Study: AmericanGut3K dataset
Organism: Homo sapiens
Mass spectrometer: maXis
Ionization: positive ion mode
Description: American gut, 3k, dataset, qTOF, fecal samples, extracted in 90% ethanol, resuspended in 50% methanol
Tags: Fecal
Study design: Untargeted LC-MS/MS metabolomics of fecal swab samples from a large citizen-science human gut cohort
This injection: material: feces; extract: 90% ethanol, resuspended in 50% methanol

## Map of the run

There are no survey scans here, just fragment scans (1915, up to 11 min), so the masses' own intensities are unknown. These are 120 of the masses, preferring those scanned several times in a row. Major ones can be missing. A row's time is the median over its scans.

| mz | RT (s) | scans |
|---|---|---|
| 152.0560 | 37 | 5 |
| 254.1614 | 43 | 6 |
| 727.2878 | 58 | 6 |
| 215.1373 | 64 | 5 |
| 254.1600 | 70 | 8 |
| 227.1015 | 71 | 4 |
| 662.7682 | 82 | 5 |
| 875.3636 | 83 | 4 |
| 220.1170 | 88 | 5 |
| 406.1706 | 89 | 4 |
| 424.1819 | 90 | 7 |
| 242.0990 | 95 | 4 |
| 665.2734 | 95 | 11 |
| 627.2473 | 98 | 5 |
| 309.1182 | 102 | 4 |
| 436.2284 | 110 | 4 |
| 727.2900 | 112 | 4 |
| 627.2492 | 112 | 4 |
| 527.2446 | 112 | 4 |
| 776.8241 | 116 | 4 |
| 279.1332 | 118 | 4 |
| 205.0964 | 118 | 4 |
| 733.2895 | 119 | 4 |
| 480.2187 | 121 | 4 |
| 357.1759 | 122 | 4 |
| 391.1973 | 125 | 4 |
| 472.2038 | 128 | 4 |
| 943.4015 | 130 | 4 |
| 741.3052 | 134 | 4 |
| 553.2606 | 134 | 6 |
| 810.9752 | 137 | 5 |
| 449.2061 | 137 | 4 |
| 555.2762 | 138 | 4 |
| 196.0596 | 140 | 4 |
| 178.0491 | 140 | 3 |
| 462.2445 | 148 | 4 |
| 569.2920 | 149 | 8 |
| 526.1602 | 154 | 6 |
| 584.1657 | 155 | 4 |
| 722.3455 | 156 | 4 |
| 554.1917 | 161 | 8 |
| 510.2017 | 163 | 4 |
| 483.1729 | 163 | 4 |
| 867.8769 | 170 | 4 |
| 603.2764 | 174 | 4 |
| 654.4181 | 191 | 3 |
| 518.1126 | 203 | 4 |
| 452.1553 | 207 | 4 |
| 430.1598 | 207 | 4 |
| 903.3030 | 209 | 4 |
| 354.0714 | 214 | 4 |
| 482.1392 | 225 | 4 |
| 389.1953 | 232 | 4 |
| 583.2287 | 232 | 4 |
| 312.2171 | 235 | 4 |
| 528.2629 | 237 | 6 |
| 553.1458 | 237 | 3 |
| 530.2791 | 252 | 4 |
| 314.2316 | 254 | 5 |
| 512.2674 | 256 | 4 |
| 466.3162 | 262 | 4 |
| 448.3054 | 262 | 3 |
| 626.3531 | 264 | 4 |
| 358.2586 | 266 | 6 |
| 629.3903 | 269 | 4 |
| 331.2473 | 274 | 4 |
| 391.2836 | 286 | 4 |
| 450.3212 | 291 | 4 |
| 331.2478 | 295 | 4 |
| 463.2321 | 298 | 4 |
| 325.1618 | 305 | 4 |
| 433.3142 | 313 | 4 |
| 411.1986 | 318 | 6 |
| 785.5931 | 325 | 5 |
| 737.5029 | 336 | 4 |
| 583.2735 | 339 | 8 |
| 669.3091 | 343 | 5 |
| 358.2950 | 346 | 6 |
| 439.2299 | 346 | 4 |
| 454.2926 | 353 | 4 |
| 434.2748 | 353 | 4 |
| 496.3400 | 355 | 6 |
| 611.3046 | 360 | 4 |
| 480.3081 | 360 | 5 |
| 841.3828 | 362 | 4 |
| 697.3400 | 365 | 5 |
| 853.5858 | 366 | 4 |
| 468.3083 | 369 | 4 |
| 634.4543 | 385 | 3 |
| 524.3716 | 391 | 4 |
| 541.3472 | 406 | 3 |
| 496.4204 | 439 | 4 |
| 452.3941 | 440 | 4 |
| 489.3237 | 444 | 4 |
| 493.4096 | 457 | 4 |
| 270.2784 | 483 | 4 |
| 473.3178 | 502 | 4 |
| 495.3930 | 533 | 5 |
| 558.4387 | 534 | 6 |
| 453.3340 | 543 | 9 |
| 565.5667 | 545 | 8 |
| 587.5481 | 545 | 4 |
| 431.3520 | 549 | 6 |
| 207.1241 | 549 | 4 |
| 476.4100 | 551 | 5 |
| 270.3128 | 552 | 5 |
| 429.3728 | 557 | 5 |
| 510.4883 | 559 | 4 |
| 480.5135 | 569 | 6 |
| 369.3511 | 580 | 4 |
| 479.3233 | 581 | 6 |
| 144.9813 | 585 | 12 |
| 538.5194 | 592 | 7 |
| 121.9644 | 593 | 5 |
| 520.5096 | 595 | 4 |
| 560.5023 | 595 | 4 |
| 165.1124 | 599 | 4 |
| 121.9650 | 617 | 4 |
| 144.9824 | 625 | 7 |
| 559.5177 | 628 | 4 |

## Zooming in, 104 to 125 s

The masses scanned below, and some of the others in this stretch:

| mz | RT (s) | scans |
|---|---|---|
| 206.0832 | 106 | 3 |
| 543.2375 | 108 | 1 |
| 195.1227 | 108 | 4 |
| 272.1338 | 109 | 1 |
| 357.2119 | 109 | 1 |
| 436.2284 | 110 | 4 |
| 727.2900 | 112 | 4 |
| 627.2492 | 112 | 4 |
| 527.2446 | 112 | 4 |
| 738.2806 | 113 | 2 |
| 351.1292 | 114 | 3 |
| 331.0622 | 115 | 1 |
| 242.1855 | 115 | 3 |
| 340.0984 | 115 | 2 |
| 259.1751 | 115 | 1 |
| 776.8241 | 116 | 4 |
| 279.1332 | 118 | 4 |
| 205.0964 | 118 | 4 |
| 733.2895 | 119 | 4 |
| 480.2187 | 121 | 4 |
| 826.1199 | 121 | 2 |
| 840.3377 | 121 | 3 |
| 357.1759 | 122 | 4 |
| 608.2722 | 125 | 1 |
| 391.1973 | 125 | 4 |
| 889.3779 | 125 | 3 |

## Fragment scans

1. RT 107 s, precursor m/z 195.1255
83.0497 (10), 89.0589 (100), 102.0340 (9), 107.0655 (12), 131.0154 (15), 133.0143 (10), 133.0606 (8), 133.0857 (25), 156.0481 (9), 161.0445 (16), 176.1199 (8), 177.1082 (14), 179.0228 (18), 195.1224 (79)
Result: No annotation.

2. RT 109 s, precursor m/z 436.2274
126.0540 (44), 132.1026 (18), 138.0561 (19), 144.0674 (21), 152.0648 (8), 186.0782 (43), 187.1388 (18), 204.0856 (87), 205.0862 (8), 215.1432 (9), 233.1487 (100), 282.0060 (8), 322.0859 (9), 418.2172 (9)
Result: Ion formula probably C18H34N3O9+.

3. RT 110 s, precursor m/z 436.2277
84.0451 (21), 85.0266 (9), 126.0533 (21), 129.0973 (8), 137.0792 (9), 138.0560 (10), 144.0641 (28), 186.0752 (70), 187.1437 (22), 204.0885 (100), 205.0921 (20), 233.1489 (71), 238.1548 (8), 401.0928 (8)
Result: Mass differences fit C8H13NO5 to 233.1489. By mass alone: 144.0641 C6H10NO3+.

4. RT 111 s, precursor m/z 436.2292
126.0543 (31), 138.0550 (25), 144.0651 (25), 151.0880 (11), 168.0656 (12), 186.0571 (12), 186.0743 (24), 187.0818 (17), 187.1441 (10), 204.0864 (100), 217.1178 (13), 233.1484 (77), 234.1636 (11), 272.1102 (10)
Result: Mass differences fit C8H13NO5 to 233.1484. By mass alone: 144.0651 C6H10NO3+, 138.0550 C7H8NO2+.

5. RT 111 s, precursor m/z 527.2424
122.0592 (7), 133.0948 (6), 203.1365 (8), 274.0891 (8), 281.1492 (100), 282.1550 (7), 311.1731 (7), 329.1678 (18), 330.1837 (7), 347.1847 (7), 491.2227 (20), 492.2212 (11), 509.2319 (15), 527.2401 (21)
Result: C21H39N2O13+; most likely C21H38N2O13 as [M+H]+. No structure assigned. This scan alone may not settle the call.

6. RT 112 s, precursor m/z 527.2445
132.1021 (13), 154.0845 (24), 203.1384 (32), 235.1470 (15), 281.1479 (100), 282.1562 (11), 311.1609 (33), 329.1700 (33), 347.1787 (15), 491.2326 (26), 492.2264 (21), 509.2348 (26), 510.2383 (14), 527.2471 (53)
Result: Mass differences fit C6H12O6 to 347.1787, C12H20O10 to 203.1384. By mass alone: 132.1021 C6H14NO2+.

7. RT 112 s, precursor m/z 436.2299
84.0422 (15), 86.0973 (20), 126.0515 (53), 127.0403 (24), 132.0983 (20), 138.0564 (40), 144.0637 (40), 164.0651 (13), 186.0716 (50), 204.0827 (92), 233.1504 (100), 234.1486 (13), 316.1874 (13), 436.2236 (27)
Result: Mass differences fit C8H13NO5 to 233.1504.

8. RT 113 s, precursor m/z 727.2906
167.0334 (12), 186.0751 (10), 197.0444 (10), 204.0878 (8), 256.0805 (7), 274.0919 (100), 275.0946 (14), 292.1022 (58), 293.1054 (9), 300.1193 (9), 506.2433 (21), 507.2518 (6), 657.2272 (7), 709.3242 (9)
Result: Unknown.

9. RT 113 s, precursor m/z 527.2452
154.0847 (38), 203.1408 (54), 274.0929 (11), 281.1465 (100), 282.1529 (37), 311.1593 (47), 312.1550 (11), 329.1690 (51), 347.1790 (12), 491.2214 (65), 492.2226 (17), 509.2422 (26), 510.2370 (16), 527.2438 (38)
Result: C21H39N2O13+; most likely C21H38N2O13 as [M+H]+. No structure assigned. This scan alone may not settle the call.

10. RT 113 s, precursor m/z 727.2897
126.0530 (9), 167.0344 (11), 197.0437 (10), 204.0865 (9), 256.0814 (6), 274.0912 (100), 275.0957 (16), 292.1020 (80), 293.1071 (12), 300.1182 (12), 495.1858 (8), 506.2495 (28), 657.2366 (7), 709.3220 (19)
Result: No annotation.

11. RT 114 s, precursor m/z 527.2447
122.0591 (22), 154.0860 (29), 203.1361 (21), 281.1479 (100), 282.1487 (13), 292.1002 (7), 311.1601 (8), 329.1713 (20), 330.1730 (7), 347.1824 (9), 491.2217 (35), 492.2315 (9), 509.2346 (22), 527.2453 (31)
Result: C21H39N2O13+; most likely C21H38N2O13 as [M+H]+. No structure assigned.

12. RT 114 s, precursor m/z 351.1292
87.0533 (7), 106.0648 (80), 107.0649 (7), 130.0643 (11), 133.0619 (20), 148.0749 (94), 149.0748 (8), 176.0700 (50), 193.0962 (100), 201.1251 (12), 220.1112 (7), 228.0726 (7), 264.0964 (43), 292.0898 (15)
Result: Possibly a dimer of the ion at 176.0700. By mass alone: 130.0643 C9H8N+, 106.0648 C7H8N+.

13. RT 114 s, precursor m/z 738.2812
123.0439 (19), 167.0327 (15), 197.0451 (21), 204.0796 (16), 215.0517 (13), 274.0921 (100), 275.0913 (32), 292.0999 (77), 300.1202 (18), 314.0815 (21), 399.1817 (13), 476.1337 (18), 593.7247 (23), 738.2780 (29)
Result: Tentative formulas, best first: C31H48NO19+, score 0.38. By mass alone: 123.0439 C7H7O2+.

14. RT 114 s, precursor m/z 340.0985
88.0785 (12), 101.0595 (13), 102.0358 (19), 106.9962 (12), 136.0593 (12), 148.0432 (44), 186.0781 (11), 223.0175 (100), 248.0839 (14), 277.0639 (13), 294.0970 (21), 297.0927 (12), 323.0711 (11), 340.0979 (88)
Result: Mass differences fit NH3 to 323.0711.

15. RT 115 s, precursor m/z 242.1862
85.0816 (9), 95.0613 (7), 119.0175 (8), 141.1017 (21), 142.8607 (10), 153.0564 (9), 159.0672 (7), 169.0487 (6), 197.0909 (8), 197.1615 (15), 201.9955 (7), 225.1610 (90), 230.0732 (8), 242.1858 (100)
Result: Ion formula probably C12H24N3O2+.

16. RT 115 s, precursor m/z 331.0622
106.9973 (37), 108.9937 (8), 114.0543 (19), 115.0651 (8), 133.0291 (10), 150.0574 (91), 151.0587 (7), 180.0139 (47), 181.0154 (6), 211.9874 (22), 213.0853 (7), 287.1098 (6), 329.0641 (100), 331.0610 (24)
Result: By mass alone: 114.0543 C5H8NO2+.

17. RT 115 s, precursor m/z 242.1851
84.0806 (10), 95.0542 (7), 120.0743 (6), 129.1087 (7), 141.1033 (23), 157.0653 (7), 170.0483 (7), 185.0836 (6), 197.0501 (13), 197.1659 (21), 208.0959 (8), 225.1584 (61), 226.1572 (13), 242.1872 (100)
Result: By mass alone: 84.0806 C5H10N+. Possible markers: 84.0806 (lysine or pipecolate immonium).

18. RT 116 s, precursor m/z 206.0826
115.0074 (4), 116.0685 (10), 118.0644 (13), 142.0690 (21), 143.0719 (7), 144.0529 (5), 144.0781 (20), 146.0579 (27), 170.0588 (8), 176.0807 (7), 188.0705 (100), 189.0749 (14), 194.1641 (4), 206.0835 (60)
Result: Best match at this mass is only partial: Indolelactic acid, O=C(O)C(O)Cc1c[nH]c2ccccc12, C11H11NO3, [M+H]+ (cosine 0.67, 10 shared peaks). Tentative formulas, best first: C11H12NO3+, score 0.89. Top candidate: [M+H]+ of C11H11NO3. Mass differences fit H2O to 188.0705. By mass alone: 116.0685 C5H10NO2+.

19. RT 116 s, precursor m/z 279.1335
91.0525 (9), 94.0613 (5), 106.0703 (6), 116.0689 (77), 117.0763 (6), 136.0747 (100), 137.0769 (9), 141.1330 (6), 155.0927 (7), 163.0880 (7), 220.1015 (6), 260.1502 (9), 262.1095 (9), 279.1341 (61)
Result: Likely tyrosyl-proline, NC(Cc1ccc(O)cc1)C(=O)N1CCCC1C(=O)O or a close isomer (C14H18N2O4, [M+H]+). Likely class: Carboxylic acids and derivatives.
Chance of each structure for C14H18N2O4 [M+H]+: 45% tyrosyl-proline, NC(Cc1ccc(O)cc1)C(=O)N1CCCC1C(=O)O; 55% not listed

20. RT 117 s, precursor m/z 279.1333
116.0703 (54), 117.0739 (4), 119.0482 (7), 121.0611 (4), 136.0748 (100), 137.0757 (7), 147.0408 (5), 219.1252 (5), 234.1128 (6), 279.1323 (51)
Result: C14H18N2O4, [M+H]+: tyrosyl-proline or an isomer (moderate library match). NC(Cc1ccc(O)cc1)C(=O)N1CCCC1C(=O)O. Class: Carboxylic acids and derivatives.

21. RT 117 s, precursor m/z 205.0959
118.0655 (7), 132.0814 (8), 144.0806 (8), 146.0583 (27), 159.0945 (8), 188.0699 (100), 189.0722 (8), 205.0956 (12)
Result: Level 2: Tryptophan | C11H12N2O2 | [M+H]+ | NC(Cc1c[nH]c2ccccc12)C(=O)O The spectrum does not separate it from O=C(O)CNCc1c[nH]c2ccccc12. Belongs to Organoheterocyclic compounds / Indoles and derivatives.

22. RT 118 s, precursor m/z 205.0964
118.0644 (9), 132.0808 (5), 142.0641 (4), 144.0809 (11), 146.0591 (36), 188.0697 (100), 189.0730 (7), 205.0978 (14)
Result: Neutral formula C11H12N2O2 ([M+H]+); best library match Tryptophan, SMILES NC(Cc1c[nH]c2ccccc12)C(=O)O. Ambiguous: O=C(O)CNCc1c[nH]c2ccccc12 fits too. Compound class: Organoheterocyclic compounds > Indoles and derivatives.

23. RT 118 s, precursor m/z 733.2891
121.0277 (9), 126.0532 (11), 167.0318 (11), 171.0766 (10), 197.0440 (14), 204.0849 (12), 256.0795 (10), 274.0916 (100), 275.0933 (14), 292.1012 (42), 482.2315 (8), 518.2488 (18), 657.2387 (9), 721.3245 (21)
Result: Ion formula probably C28H49N2O20+.

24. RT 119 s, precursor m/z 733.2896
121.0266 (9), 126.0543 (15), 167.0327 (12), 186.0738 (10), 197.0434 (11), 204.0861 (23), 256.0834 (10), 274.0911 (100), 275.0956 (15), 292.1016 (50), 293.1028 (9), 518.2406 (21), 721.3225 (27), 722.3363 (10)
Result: Ion formula probably C28H49N2O20+.

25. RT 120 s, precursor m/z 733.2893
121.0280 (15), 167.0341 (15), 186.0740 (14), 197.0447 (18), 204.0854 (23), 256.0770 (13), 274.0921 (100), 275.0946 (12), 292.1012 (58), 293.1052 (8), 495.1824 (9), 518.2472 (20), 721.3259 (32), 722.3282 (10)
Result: Ion formula probably C28H49N2O20+.

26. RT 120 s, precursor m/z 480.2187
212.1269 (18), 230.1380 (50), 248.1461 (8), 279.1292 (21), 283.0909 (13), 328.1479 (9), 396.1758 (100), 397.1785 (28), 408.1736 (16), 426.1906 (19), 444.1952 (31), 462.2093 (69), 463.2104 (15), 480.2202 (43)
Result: C19H34N3O11+; most likely C19H33N3O11 as [M+H]+. No structure assigned.
Chance of each structure for C19H33N3O11 [M+H]+: 12% CC(C)CC(NCC(=O)C(O)C(O)C(O)CO)C(=O)NC(CC(=O)O)C(=O)NC(C)C(=O)O (in silico); 88% not listed

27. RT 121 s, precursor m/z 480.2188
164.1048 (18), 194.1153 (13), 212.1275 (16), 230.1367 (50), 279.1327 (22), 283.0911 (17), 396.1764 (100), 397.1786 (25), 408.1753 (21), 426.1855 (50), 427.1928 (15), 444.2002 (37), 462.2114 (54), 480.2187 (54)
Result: C19H34N3O11+; most likely C19H33N3O11 as [M+H]+. No structure assigned. This scan alone may not settle the call.

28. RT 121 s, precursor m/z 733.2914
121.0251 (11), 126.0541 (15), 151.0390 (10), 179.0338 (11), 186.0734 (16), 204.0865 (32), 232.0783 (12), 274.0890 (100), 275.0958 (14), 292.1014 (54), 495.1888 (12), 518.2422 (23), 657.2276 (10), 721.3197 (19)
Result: Ion formula probably C28H49N2O20+.

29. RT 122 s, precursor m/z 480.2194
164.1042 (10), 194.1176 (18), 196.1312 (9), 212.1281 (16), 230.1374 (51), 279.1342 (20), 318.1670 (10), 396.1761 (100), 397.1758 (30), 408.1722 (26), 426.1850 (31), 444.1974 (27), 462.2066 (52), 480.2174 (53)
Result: C19H34N3O11+; most likely C19H33N3O11 as [M+H]+. No structure assigned.
Chance of each structure for C19H33N3O11 [M+H]+: 12% CC(C)CC(NCC(=O)C(O)C(O)C(O)CO)C(=O)NC(CC(=O)O)C(=O)NC(C)C(=O)O (in silico); 88% not listed

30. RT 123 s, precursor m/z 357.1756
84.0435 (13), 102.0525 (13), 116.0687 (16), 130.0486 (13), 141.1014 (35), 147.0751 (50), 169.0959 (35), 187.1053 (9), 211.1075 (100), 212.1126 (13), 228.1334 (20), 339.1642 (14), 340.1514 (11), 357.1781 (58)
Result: Tentative formulas, best first: C15H25N4O6+, score 0.49. Mass differences fit H2O to 339.1642, C5H7NO3 to 228.1334. By mass alone: 130.0486 C5H8NO3+, 116.0687 C5H10NO2+, 84.0435 C4H6NO+.

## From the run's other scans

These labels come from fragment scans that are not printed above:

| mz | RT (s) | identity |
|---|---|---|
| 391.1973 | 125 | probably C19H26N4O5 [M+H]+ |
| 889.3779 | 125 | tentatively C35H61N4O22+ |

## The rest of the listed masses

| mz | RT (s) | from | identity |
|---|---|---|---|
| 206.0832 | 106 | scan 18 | not assigned |
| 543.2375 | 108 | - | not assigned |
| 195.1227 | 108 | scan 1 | not assigned |
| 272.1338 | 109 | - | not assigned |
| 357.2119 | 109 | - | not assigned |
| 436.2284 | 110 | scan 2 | tentatively C18H34N3O9+ |
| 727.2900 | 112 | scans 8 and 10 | not assigned |
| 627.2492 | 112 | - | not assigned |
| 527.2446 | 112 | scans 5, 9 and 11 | probably C21H38N2O13 [M+H]+ |
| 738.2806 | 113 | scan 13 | not assigned |
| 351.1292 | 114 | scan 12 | not assigned |
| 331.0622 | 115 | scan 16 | not assigned |
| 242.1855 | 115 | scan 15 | tentatively C12H24N3O2+ |
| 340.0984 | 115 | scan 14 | not assigned |
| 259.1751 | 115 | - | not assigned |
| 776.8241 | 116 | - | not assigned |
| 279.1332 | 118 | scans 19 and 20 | likely tyrosyl-proline or an isomer, C14H18N2O4 [M+H]+ |
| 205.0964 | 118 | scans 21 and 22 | putatively Tryptophan or an isomer, C11H12N2O2 [M+H]+ |
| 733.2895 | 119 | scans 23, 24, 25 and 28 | tentatively C28H49N2O20+ |
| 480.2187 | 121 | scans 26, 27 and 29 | probably C19H33N3O11 [M+H]+ |
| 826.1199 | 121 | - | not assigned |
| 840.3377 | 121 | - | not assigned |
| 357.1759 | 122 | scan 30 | not assigned |
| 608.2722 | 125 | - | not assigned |